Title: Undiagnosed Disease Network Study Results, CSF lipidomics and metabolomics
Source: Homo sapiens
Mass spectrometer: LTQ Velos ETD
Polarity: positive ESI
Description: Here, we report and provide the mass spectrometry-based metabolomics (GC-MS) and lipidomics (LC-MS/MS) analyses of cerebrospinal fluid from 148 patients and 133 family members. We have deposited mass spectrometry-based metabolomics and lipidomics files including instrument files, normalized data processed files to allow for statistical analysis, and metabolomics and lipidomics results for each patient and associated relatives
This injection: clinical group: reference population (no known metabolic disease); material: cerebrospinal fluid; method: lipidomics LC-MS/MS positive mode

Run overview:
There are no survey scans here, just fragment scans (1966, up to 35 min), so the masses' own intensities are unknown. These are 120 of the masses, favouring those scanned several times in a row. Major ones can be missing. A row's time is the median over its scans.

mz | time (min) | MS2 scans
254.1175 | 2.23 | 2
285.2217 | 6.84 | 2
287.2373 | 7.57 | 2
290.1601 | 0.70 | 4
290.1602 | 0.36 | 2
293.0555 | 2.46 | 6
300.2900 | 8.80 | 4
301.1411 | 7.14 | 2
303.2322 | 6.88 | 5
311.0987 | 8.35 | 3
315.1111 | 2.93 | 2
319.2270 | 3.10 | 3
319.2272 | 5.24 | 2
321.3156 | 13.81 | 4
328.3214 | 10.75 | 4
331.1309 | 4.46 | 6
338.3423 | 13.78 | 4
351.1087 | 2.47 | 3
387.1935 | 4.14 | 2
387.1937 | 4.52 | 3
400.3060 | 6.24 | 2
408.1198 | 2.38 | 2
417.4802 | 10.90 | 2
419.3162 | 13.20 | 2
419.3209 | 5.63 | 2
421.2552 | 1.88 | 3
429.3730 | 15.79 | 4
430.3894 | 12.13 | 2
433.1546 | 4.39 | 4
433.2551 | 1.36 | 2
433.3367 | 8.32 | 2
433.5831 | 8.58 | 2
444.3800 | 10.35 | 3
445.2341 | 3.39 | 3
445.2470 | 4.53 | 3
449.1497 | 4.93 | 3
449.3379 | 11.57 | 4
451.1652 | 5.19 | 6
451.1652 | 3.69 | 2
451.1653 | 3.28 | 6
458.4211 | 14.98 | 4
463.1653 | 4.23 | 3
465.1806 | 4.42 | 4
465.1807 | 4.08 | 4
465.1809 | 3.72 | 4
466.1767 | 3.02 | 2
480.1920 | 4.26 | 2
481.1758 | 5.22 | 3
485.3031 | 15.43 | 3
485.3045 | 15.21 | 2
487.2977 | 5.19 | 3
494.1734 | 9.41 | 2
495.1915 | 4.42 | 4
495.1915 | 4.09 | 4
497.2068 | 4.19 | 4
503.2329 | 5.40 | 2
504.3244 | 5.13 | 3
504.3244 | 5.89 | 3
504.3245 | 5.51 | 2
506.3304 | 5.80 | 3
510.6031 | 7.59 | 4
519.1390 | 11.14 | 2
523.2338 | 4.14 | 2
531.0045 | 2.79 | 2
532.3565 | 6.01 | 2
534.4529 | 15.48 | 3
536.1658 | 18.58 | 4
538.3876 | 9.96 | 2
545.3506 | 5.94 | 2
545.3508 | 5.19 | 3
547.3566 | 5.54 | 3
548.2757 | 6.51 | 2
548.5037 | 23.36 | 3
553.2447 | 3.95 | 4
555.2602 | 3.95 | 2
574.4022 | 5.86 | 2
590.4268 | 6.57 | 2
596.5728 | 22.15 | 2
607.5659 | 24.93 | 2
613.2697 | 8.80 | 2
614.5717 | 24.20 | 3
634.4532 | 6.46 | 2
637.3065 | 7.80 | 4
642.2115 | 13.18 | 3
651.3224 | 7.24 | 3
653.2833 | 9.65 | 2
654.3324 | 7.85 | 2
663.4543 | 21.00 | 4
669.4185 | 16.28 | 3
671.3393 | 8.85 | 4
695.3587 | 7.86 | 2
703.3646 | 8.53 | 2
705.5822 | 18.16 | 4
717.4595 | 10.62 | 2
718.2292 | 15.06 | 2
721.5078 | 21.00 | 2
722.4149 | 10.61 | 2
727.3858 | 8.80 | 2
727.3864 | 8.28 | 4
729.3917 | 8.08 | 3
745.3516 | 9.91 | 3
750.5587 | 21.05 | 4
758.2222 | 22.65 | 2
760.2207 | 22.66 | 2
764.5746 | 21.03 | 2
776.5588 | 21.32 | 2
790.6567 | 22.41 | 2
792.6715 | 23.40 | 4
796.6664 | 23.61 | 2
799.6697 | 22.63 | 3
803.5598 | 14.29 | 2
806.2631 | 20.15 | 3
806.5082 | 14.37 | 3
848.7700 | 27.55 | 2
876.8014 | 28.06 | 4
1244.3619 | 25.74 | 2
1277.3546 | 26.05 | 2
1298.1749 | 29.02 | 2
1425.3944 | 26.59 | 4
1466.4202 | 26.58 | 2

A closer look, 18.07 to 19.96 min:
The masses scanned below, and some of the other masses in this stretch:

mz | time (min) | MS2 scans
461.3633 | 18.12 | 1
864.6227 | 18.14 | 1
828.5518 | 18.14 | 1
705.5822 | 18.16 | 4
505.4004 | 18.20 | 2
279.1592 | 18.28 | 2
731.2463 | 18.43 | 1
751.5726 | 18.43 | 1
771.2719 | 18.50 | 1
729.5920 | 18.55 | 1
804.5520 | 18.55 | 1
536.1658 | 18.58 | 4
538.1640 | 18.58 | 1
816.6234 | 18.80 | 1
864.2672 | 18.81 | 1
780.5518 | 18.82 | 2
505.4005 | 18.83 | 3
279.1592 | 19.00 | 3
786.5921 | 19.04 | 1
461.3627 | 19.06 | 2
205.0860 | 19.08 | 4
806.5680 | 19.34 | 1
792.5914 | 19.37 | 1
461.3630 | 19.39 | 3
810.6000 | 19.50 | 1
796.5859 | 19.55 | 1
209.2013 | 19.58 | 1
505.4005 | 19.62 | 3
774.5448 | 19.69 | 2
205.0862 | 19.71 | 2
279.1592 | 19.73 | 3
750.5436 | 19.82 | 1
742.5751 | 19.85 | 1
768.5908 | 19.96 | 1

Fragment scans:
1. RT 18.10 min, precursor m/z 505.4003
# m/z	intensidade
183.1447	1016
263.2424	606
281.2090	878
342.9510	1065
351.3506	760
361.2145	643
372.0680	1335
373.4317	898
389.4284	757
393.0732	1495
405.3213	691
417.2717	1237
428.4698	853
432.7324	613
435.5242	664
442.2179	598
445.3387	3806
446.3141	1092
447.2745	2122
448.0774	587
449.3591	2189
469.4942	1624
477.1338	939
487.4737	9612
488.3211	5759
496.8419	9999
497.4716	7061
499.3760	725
Ion formula probably C30H53N2O4+. A better scan would help confirm this.

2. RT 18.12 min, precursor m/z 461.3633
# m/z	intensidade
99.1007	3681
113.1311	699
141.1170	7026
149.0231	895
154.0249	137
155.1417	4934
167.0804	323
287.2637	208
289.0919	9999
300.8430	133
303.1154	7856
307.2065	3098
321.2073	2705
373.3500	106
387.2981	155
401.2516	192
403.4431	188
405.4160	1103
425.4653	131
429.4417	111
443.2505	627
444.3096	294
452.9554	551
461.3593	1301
Ion formula C29H49O4+; adduct and structure open. A better scan would help confirm this. Much of the strong signal is not assigned to this ion.

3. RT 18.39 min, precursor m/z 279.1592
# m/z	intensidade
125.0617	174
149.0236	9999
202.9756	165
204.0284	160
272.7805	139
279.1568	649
Likely formula C16H22O4 ([M+H]+, ion C16H23O4+). (p = 0.78). Likely class: Benzene and substituted derivatives.
Peak formulas, by exact mass:
149.0236 C8H5O3+
279.1568 C16H23O4+ precursor
Possible structures for C16H22O4 [M+H]+ (probability):
Dibutyl phthalate, CCCCOC(=O)c1ccccc1C(=O)OCCCC 0.30
Octyl hydrogen phthalate, CCCCCCCCOC(=O)c1ccccc1C(=O)O 0.07
Diisobutyl phthalate, CC(C)COC(=O)c1ccccc1C(=O)OCC(C)C 0.06
not listed 0.57

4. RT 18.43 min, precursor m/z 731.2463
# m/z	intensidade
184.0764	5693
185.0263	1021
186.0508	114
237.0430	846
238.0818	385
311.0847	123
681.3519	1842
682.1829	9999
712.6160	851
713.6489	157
Ranked ion formulas (unconfirmed): C26H43N4O20+ 0.13.

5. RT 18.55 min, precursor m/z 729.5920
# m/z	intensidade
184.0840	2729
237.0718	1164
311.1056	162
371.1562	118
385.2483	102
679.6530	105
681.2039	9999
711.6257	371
Ion formula probably C41H82N2O6P+. A better scan would help confirm this. Much of the strong signal is not assigned to this ion.

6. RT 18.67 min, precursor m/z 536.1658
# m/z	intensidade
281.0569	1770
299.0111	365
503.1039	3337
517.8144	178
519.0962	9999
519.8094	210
Likely siloxane background ion. A better scan would help confirm this. (p = 0.93)

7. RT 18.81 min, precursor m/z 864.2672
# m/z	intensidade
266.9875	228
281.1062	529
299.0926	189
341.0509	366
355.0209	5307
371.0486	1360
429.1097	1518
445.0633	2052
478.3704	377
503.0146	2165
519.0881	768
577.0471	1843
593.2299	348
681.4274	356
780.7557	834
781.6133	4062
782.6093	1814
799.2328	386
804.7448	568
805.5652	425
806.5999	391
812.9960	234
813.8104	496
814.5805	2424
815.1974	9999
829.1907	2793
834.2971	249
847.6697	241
Likely siloxane background ion. A better scan would help confirm this. (p = 0.93)

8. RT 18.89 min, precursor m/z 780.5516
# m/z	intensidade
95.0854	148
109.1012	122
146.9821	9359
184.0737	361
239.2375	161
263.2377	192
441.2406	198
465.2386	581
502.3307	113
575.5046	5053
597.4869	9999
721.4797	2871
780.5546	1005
Likely formula C42H80NO8P ([M+Na]+, ion C42H80NNaO8P+). (p = 0.83). Likely class: Glycerophospholipids.
Peak formulas, by exact mass:
146.9821 C2H5NaO4P+
465.2386 C23H39NaO6P+
721.4797 C39H71NaO8P+ (C3H9N lost)
780.5546 C42H80NNaO8P+ precursor

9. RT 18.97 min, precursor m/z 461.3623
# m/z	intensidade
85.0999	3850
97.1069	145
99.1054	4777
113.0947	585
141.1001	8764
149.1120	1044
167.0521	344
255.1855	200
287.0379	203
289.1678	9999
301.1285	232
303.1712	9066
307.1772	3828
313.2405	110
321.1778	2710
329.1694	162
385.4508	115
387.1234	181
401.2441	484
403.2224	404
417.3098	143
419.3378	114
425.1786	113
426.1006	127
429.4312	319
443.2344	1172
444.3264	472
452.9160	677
Ion formula C29H49O4+; adduct and structure open. A better scan would help confirm this. Much of the strong signal is not assigned to this ion.

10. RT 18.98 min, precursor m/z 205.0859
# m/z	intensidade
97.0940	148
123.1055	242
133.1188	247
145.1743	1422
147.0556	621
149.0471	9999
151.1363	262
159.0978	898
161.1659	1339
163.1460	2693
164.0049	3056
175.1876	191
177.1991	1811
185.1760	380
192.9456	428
Ion formula probably C12H13O3+. A better scan would help confirm this. Much of the strong signal is not assigned to this ion.

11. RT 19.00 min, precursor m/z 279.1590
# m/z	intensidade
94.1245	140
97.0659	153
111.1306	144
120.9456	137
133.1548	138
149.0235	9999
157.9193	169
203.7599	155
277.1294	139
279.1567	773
Likely formula C16H22O4 ([M+H]+, ion C16H23O4+). (p = 0.77). Likely class: Benzene and substituted derivatives.
Peak formulas, by exact mass:
149.0235 C8H5O3+
279.1567 C16H23O4+ precursor

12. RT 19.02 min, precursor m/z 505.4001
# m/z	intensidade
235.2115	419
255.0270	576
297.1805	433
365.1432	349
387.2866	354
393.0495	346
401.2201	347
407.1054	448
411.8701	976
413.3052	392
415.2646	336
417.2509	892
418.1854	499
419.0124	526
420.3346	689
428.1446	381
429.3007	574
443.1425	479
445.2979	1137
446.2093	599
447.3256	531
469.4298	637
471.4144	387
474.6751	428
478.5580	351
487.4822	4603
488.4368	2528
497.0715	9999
Ion formula probably C30H53N2O4+. A better scan would help confirm this. Much of the strong signal is not assigned to this ion.

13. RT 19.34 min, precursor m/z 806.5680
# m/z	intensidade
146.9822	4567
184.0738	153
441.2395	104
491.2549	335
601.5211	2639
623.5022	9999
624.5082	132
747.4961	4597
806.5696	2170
Ion formula probably C44H82NNaO8P+. (p = 0.72). Likely class: Glycerophospholipids. A better scan would help confirm this.
Peak formulas, by exact mass:
146.9822 C2H5NaO4P+
601.5211 C39H69O4+
747.4961 C41H73NaO8P+ (C3H9N lost)
806.5696 C44H82NNaO8P+ precursor

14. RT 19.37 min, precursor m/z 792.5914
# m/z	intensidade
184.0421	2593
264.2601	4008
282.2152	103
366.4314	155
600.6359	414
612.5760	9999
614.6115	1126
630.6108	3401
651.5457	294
Probably PC 38:4, C46H84NO8P, as [M+H-H2O]+. (p = 0.82)

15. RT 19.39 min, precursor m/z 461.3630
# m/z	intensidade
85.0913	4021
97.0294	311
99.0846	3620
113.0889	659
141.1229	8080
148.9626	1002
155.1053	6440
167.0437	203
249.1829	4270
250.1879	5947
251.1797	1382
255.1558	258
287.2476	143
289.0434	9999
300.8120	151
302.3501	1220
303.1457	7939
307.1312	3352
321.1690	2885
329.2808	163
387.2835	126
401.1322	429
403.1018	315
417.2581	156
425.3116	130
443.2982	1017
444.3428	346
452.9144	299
Ion formula C29H49O4+; adduct and structure open. A better scan would help confirm this. Much of the strong signal is not assigned to this ion.

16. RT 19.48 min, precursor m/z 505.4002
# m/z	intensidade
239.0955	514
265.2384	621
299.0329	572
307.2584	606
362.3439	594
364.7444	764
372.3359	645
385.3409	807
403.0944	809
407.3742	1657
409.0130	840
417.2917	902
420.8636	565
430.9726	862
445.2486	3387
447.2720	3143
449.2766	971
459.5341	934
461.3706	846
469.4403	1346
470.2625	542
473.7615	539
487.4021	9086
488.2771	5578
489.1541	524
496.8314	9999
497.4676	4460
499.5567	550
Ion formula probably C30H53N2O4+. A better scan would help confirm this.

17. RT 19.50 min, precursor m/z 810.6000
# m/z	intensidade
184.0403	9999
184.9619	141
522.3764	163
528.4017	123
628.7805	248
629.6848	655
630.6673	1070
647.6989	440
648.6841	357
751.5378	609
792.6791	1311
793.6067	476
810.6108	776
Ion formula C46H85NO8P+; adduct and structure open. (p = 0.94). Likely class: Glycerophospholipids.
Peak formulas, by exact mass:
184.0403 C11H6NO2+
810.6108 C46H85NO8P+ precursor

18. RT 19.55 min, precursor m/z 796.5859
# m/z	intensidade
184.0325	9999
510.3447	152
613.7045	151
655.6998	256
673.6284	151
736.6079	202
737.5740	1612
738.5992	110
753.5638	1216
Ion formula C45H83NO8P+; adduct and structure open. A better scan would help confirm this.

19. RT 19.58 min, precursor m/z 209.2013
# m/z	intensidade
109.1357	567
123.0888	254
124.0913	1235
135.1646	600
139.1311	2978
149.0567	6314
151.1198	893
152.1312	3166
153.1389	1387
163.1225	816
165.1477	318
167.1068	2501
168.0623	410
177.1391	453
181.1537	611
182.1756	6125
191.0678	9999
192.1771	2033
Ion formula C13H25N2+; adduct and structure open. A better scan would help confirm this.

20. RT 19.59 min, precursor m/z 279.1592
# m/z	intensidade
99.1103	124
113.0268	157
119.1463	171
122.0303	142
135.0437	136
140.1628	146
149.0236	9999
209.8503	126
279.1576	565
Likely formula C16H22O4 ([M+H]+, ion C16H23O4+). (p = 0.89). Likely class: Benzene and substituted derivatives.
Peak formulas, by exact mass:
149.0236 C8H5O3+
279.1576 C16H23O4+ precursor

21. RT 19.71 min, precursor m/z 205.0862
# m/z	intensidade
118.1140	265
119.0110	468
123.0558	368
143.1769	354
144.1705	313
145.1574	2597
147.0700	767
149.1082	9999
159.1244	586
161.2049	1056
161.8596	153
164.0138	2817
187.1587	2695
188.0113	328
Ion formula probably C12H13O3+. A better scan would help confirm this. Much of the strong signal is not assigned to this ion.

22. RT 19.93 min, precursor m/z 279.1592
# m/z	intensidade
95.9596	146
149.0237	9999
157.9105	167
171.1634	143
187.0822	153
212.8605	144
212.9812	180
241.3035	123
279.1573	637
Likely formula C16H22O4 ([M+H]+, ion C16H23O4+). (p = 0.85). Likely class: Benzene and substituted derivatives.
Peak formulas, by exact mass:
149.0237 C8H5O3+
279.1573 C16H23O4+ precursor

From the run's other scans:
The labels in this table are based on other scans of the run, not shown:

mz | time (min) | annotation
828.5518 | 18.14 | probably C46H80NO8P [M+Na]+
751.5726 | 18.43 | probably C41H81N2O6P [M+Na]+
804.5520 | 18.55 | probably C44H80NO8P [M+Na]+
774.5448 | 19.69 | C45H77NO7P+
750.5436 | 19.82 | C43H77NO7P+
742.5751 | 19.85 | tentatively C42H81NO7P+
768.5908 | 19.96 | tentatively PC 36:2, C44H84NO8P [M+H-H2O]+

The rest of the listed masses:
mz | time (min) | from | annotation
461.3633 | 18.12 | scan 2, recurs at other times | probably C29H49O4+ (the spectrum may be mixed) (perhaps background, or a peak's tail)
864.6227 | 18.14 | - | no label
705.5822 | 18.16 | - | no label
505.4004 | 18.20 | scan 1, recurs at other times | tentatively C30H53N2O4+ (perhaps background, or a peak's tail)
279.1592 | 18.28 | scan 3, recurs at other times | probably C16H22O4 [M+H]+ (perhaps background, or a peak's tail)
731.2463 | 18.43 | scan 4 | no label
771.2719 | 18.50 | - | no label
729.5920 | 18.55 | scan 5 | tentatively C41H82N2O6P+ (the spectrum may be mixed)
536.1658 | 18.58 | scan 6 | probably a siloxane background ion
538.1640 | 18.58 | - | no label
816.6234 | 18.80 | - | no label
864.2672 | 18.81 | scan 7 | probably a siloxane background ion
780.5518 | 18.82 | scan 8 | probably C42H80NO8P [M+Na]+
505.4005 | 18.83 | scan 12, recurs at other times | tentatively C30H53N2O4+ (the spectrum may be mixed) (perhaps background, or a peak's tail)
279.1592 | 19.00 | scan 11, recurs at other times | probably C16H22O4 [M+H]+ (perhaps background, or a peak's tail)
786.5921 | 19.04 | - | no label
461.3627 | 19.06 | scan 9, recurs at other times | probably C29H49O4+ (the spectrum may be mixed) (perhaps background, or a peak's tail)
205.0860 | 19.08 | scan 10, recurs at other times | tentatively C12H13O3+ (the spectrum may be mixed) (perhaps background, or a peak's tail)
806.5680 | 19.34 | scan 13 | tentatively C44H82NNaO8P+
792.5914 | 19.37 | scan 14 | likely PC 38:4, C46H84NO8P [M+H-H2O]+
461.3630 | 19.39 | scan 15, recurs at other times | probably C29H49O4+ (the spectrum may be mixed) (perhaps background, or a peak's tail)
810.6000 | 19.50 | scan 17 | C46H85NO8P+
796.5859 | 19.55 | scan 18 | probably C45H83NO8P+
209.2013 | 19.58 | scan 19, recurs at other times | probably C13H25N2+ (perhaps background, or a peak's tail)
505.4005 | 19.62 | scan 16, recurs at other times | tentatively C30H53N2O4+ (perhaps background, or a peak's tail)
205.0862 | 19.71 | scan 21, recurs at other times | tentatively C12H13O3+ (the spectrum may be mixed) (perhaps background, or a peak's tail)
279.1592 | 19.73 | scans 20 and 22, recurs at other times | probably C16H22O4 [M+H]+ (perhaps background, or a peak's tail)